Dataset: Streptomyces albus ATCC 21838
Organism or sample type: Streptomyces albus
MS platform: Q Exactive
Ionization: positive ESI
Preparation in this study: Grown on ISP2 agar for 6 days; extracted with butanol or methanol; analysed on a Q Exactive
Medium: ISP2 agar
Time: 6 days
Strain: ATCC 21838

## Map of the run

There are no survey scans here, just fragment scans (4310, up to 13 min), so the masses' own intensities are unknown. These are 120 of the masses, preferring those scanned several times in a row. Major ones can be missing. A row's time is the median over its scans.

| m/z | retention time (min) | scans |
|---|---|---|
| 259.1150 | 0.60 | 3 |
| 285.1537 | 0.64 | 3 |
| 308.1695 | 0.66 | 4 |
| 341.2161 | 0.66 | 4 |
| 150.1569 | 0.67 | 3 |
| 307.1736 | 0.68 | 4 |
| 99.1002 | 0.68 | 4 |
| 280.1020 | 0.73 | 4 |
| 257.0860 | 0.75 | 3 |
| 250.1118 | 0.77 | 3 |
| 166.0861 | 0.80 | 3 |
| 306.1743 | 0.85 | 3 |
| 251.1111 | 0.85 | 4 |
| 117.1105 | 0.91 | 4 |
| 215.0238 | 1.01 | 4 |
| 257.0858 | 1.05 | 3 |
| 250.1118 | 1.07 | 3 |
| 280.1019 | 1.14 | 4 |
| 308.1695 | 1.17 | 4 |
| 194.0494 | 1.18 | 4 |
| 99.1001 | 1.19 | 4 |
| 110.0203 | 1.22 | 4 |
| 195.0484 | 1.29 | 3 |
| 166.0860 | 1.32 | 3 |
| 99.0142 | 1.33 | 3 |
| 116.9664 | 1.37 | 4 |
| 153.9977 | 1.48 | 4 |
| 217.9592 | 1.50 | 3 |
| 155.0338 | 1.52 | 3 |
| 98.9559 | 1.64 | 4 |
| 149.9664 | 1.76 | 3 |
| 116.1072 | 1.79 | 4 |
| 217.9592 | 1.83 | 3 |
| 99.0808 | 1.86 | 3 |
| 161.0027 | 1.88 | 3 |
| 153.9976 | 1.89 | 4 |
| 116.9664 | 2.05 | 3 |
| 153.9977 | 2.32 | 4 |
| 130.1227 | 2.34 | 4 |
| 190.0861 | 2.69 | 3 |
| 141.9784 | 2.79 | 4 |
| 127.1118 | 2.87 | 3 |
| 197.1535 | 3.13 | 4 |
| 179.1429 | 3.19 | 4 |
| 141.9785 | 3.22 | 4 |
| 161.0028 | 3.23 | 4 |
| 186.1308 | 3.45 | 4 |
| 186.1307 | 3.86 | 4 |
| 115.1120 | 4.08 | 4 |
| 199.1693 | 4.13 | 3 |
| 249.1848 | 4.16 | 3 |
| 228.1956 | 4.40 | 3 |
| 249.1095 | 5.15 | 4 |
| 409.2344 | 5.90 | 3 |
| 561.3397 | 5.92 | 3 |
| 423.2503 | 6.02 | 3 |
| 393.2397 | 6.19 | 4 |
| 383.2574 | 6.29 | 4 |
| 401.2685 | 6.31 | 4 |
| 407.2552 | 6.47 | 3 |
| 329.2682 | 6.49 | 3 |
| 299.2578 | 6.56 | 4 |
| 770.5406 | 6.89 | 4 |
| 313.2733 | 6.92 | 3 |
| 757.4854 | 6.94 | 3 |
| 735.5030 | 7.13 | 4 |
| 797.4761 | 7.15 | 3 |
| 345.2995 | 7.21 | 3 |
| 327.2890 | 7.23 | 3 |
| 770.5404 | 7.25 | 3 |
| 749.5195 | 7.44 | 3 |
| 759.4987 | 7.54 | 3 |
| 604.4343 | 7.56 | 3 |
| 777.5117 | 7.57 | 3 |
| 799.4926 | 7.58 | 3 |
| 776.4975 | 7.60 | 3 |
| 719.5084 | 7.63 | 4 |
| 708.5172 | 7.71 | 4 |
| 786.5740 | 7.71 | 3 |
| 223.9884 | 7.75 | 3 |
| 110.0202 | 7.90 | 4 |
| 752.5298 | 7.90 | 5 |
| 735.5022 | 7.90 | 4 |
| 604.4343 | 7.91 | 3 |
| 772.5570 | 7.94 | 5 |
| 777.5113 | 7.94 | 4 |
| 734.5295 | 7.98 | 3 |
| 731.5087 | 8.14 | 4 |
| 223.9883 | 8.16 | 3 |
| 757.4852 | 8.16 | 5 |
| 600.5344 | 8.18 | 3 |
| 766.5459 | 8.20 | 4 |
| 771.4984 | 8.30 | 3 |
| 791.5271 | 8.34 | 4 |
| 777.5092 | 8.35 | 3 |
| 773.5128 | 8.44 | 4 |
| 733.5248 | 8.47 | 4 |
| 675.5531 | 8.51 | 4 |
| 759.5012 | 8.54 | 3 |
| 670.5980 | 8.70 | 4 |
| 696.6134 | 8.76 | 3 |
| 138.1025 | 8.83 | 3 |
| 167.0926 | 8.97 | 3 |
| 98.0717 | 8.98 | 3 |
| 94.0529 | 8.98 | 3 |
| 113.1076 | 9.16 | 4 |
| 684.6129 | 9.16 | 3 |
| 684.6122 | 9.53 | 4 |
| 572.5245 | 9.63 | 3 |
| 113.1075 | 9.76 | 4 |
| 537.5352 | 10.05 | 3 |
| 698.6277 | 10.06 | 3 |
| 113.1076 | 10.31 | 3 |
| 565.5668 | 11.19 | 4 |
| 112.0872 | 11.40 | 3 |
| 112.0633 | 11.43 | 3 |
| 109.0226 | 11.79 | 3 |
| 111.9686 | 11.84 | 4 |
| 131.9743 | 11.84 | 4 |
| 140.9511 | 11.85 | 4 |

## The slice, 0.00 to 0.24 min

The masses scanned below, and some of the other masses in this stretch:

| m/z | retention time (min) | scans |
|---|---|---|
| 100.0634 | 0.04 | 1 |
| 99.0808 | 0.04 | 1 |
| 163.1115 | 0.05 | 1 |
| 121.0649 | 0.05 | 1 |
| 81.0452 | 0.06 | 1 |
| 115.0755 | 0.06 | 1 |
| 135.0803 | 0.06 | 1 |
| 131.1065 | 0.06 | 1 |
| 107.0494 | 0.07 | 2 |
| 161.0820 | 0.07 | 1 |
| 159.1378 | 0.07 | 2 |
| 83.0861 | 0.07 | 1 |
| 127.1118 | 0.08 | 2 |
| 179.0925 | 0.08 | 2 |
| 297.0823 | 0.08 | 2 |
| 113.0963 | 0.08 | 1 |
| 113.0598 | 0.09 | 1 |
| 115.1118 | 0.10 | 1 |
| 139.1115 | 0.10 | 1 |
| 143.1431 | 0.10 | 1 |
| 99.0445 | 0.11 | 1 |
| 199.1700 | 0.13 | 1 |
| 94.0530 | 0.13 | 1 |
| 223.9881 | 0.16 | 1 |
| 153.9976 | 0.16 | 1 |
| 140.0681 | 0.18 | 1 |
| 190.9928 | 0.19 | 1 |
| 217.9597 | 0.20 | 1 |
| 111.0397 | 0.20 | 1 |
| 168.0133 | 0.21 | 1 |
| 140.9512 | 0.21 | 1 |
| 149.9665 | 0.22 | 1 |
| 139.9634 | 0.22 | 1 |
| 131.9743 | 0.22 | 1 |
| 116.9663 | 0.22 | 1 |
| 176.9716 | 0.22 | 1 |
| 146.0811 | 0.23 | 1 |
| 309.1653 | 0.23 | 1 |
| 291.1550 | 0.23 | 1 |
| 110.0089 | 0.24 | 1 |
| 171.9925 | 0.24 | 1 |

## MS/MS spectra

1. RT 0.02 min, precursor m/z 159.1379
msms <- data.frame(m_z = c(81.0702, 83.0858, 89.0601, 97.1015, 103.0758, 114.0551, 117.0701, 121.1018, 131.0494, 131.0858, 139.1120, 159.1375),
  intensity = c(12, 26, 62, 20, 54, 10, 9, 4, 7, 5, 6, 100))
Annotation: C9H19O2+; most likely C9H18O2 as [M+H]+. No structure assigned.
Peak assignments:
  81.0702 = C6H9+
  83.0858 = C6H11+
  97.1015 = C7H13+
  103.0758 = C5H11O2+
  159.1375 = C9H19O2+ precursor

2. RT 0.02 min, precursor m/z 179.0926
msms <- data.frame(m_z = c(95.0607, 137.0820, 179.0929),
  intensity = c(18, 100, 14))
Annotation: C8H11N4O+; most likely C8H10N4O as [M+H]+. No structure assigned.
Peak assignments:
  95.0607 = C5H7N2+
  137.0820 = C6H9N4+
  179.0929 = C8H11N4O+ precursor

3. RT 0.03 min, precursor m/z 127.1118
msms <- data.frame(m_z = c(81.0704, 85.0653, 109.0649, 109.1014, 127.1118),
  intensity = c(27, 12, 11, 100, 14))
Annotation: Composition C8H15O+; not identified further.
Peak assignments:
  81.0704 = C6H9+
  85.0653 = C5H9O+
  109.1014 = C8H13+
  127.1118 = C8H15O+ precursor

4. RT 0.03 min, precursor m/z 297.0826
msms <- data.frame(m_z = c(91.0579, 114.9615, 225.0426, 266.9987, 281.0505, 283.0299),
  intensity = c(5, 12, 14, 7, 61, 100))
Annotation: Reads as iron adduct ion (FeC10H25O4S+).

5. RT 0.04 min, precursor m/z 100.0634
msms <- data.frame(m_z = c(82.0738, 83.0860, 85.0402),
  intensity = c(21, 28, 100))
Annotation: By mass alone: 85.0402 C3H5N2O+.

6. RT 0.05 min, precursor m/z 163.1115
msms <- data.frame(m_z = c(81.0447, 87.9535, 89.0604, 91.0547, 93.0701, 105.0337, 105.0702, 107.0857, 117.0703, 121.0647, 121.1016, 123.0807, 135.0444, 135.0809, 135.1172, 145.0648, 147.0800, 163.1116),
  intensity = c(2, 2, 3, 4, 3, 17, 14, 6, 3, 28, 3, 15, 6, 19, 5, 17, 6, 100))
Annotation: Best ion formula, uncertain: C11H15O+. This spectrum alone may not be enough to confirm it.
Peak assignments:
  91.0547 = C7H7+
  93.0701 = C7H9+
  105.0337 = C7H5O+
  105.0702 = C8H9+
  107.0857 = C8H11+
  117.0703 = C9H9+
  121.0647 = C8H9O+
  121.1016 = C9H13+
  123.0807 = C8H11O+
  135.0809 = C9H11O+
  135.1172 = C10H15+
  147.0800 = C10H11O+
  163.1116 = C11H15O+ precursor

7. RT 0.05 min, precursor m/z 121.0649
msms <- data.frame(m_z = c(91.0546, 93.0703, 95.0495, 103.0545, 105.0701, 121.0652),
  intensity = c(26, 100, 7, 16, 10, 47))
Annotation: Composition C8H9O+; not identified further.
Peak assignments:
  91.0546 = C7H7+
  93.0703 = C7H9+
  95.0495 = C6H7O+
  103.0545 = C8H7+
  121.0652 = C8H9O+ precursor

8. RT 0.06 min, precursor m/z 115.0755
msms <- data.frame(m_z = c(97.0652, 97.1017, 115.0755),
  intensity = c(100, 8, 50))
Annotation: C6H11O2+; most likely C6H10O2 as [M+H]+. No structure assigned.
Peak assignments:
  97.0652 = C6H9O+
  115.0755 = C6H11O2+ precursor
Ranked candidates for C6H10O2 [M+H]+:
  3-hexenoic acid, CCC=CCC(=O)O (19%)
  5-Hexanolide, CC1CCCC(=O)O1 (6%)
  Hexane-2,5-dione, CC(=O)CCC(C)=O (6%)
  4-Methyl-2-pentenoic acid, CC(C)C=CC(=O)O (5%)
  Cyclopentanecarboxylic acid, O=C(O)C1CCCC1 (4%)
  other (60%)

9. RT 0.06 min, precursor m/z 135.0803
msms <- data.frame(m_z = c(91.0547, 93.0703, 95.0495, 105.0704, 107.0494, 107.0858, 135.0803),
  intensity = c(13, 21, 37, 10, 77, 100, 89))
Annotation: Composition C9H11O+; not identified further.
Peak assignments:
  91.0547 = C7H7+
  93.0703 = C7H9+
  95.0495 = C6H7O+
  105.0704 = C8H9+
  107.0494 = C7H7O+
  107.0858 = C8H11+
  135.0803 = C9H11O+ precursor

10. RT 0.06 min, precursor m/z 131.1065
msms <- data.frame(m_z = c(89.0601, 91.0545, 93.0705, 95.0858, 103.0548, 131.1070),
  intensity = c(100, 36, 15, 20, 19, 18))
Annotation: C7H15O2+; most likely C7H14O2 as [M+H]+. No structure assigned.
Peak assignments:
  95.0858 = C7H11+
  131.1070 = C7H15O2+ precursor
Ranked candidates for C7H14O2 [M+H]+:
  pentyl acetate, CCCCCOC(C)=O (41%)
  Methyl hexanoate, CCCCCC(=O)OC (11%)
  propyl butanoate, CCCOC(=O)CCC (10%)
  other (38%)

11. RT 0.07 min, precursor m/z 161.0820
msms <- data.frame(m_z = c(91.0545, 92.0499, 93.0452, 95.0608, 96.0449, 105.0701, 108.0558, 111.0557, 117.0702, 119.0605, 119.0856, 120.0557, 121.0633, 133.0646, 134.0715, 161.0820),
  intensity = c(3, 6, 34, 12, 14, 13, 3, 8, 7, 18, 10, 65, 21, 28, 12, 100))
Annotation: Composition C8H9N4+; not identified further.
Peak assignments:
  92.0499 = C6H6N+
  93.0452 = C5H5N2+
  95.0608 = C5H7N2+
  108.0558 = C5H6N3+
  119.0605 = C7H7N2+
  120.0557 = C6H6N3+
  121.0633 = C6H7N3+•
  133.0646 = C7H7N3+•
  134.0715 = C7H8N3+
  161.0820 = C8H9N4+ precursor

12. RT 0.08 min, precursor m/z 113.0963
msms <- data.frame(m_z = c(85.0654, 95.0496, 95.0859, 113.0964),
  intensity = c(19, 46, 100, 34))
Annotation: C7H13O+; most likely C7H12O as [M+H]+. No structure assigned.
Peak assignments:
  85.0654 = C5H9O+
  95.0859 = C7H11+
  113.0964 = C7H13O+ precursor
Ranked candidates:
  3-Hepten-2-one, CCCC=CC(C)=O as [M+H]+ (18%)
  Heptanoate, CCCCCCC(=O)O as [M+H-H2O]+ (3%)
  other (79%)

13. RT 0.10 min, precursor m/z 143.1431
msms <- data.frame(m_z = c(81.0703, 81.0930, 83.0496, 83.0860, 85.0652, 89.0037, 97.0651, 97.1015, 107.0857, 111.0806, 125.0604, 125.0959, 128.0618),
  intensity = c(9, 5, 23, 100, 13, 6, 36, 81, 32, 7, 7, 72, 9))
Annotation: C9H19O+; most likely C9H18O as [M+H]+. No structure assigned.
Peak assignments:
  81.0703 = C6H9+
  83.0860 = C6H11+
  85.0652 = C5H9O+
  97.1015 = C7H13+

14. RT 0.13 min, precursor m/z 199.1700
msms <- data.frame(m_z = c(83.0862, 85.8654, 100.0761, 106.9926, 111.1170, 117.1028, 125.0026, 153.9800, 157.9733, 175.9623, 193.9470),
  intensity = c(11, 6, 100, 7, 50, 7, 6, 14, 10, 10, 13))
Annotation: Best ion formula, uncertain: C12H23O2+. This spectrum alone may not be enough to confirm it.

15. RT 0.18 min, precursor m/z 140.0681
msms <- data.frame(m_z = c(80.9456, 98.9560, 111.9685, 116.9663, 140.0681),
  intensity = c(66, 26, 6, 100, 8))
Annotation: Reads as inorganic or metal-containing ion.

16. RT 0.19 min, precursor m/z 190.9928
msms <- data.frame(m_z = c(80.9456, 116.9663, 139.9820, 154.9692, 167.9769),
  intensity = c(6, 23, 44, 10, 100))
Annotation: Reads as inorganic or metal-containing ion.

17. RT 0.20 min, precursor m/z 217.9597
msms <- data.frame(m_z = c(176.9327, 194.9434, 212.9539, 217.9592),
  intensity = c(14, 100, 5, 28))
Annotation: Reads as inorganic or metal-containing ion.

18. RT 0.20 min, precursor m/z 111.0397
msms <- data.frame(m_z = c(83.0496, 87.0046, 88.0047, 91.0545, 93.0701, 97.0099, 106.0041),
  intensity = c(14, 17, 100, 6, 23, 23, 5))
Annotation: No annotation.

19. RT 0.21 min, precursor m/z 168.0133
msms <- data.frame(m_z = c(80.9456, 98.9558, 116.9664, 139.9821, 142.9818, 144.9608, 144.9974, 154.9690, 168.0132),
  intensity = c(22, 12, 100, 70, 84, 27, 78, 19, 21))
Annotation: Reads as inorganic or metal-containing ion.

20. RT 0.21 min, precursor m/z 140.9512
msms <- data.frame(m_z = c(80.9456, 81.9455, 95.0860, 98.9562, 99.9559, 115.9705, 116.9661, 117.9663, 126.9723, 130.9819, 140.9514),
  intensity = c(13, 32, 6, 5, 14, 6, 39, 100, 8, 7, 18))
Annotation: Reads as inorganic or metal-containing ion.

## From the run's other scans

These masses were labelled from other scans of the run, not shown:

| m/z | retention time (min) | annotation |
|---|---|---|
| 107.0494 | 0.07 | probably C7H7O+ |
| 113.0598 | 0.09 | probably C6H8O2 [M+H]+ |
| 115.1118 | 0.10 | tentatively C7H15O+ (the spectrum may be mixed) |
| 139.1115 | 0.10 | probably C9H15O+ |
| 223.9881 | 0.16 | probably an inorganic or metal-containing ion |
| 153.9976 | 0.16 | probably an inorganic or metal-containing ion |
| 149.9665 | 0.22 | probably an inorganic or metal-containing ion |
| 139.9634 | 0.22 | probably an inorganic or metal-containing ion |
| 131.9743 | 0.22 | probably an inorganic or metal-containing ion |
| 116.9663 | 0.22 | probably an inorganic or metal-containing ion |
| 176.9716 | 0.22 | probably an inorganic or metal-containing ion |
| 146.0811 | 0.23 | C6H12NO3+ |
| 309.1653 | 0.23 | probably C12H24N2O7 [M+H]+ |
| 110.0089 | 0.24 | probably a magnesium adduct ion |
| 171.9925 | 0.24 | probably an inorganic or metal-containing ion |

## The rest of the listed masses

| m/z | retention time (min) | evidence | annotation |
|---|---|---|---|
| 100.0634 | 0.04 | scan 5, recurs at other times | not assigned (perhaps background, or a peak's tail) |
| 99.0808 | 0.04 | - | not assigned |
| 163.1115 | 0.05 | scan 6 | tentatively C11H15O+ |
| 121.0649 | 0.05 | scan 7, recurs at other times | C8H9O+ (perhaps background, or a peak's tail) |
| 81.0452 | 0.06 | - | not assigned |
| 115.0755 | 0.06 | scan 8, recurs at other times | probably C6H10O2 [M+H]+ (perhaps background, or a peak's tail) |
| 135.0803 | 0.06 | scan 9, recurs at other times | C9H11O+ (perhaps background, or a peak's tail) |
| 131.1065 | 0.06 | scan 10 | probably C7H14O2 [M+H]+ |
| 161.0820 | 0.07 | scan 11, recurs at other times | C8H9N4+ (perhaps background, or a peak's tail) |
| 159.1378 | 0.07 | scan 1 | probably C9H18O2 [M+H]+ |
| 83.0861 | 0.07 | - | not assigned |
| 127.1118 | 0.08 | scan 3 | C8H15O+ |
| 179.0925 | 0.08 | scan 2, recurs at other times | probably C8H10N4O [M+H]+ (perhaps background, or a peak's tail) |
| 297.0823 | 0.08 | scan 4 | probably an iron adduct ion |
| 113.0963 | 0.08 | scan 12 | probably C7H12O [M+H]+ |
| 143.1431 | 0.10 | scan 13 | probably C9H18O [M+H]+ |
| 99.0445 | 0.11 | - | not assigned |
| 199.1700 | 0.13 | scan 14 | tentatively C12H23O2+ |
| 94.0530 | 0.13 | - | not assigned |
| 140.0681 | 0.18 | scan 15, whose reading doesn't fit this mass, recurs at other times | not assigned (perhaps background, or a peak's tail) |
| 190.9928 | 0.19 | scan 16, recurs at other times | probably an inorganic or metal-containing ion (perhaps background, or a peak's tail) |
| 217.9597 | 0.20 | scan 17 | probably an inorganic or metal-containing ion |
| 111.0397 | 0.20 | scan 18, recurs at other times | not assigned (perhaps background, or a peak's tail) |
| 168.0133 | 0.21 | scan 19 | probably an inorganic or metal-containing ion |
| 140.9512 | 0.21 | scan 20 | probably an inorganic or metal-containing ion |
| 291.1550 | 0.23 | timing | probably [M+H-H2O]+ of the molecule that gives 309.1653 (C12H24N2O7) |

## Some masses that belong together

- At 0.23 min, 2 masses probably come from one molecule, C12H24N2O7: 309.1653 [M+H]+ and 291.1550 [M+H-H2O]+.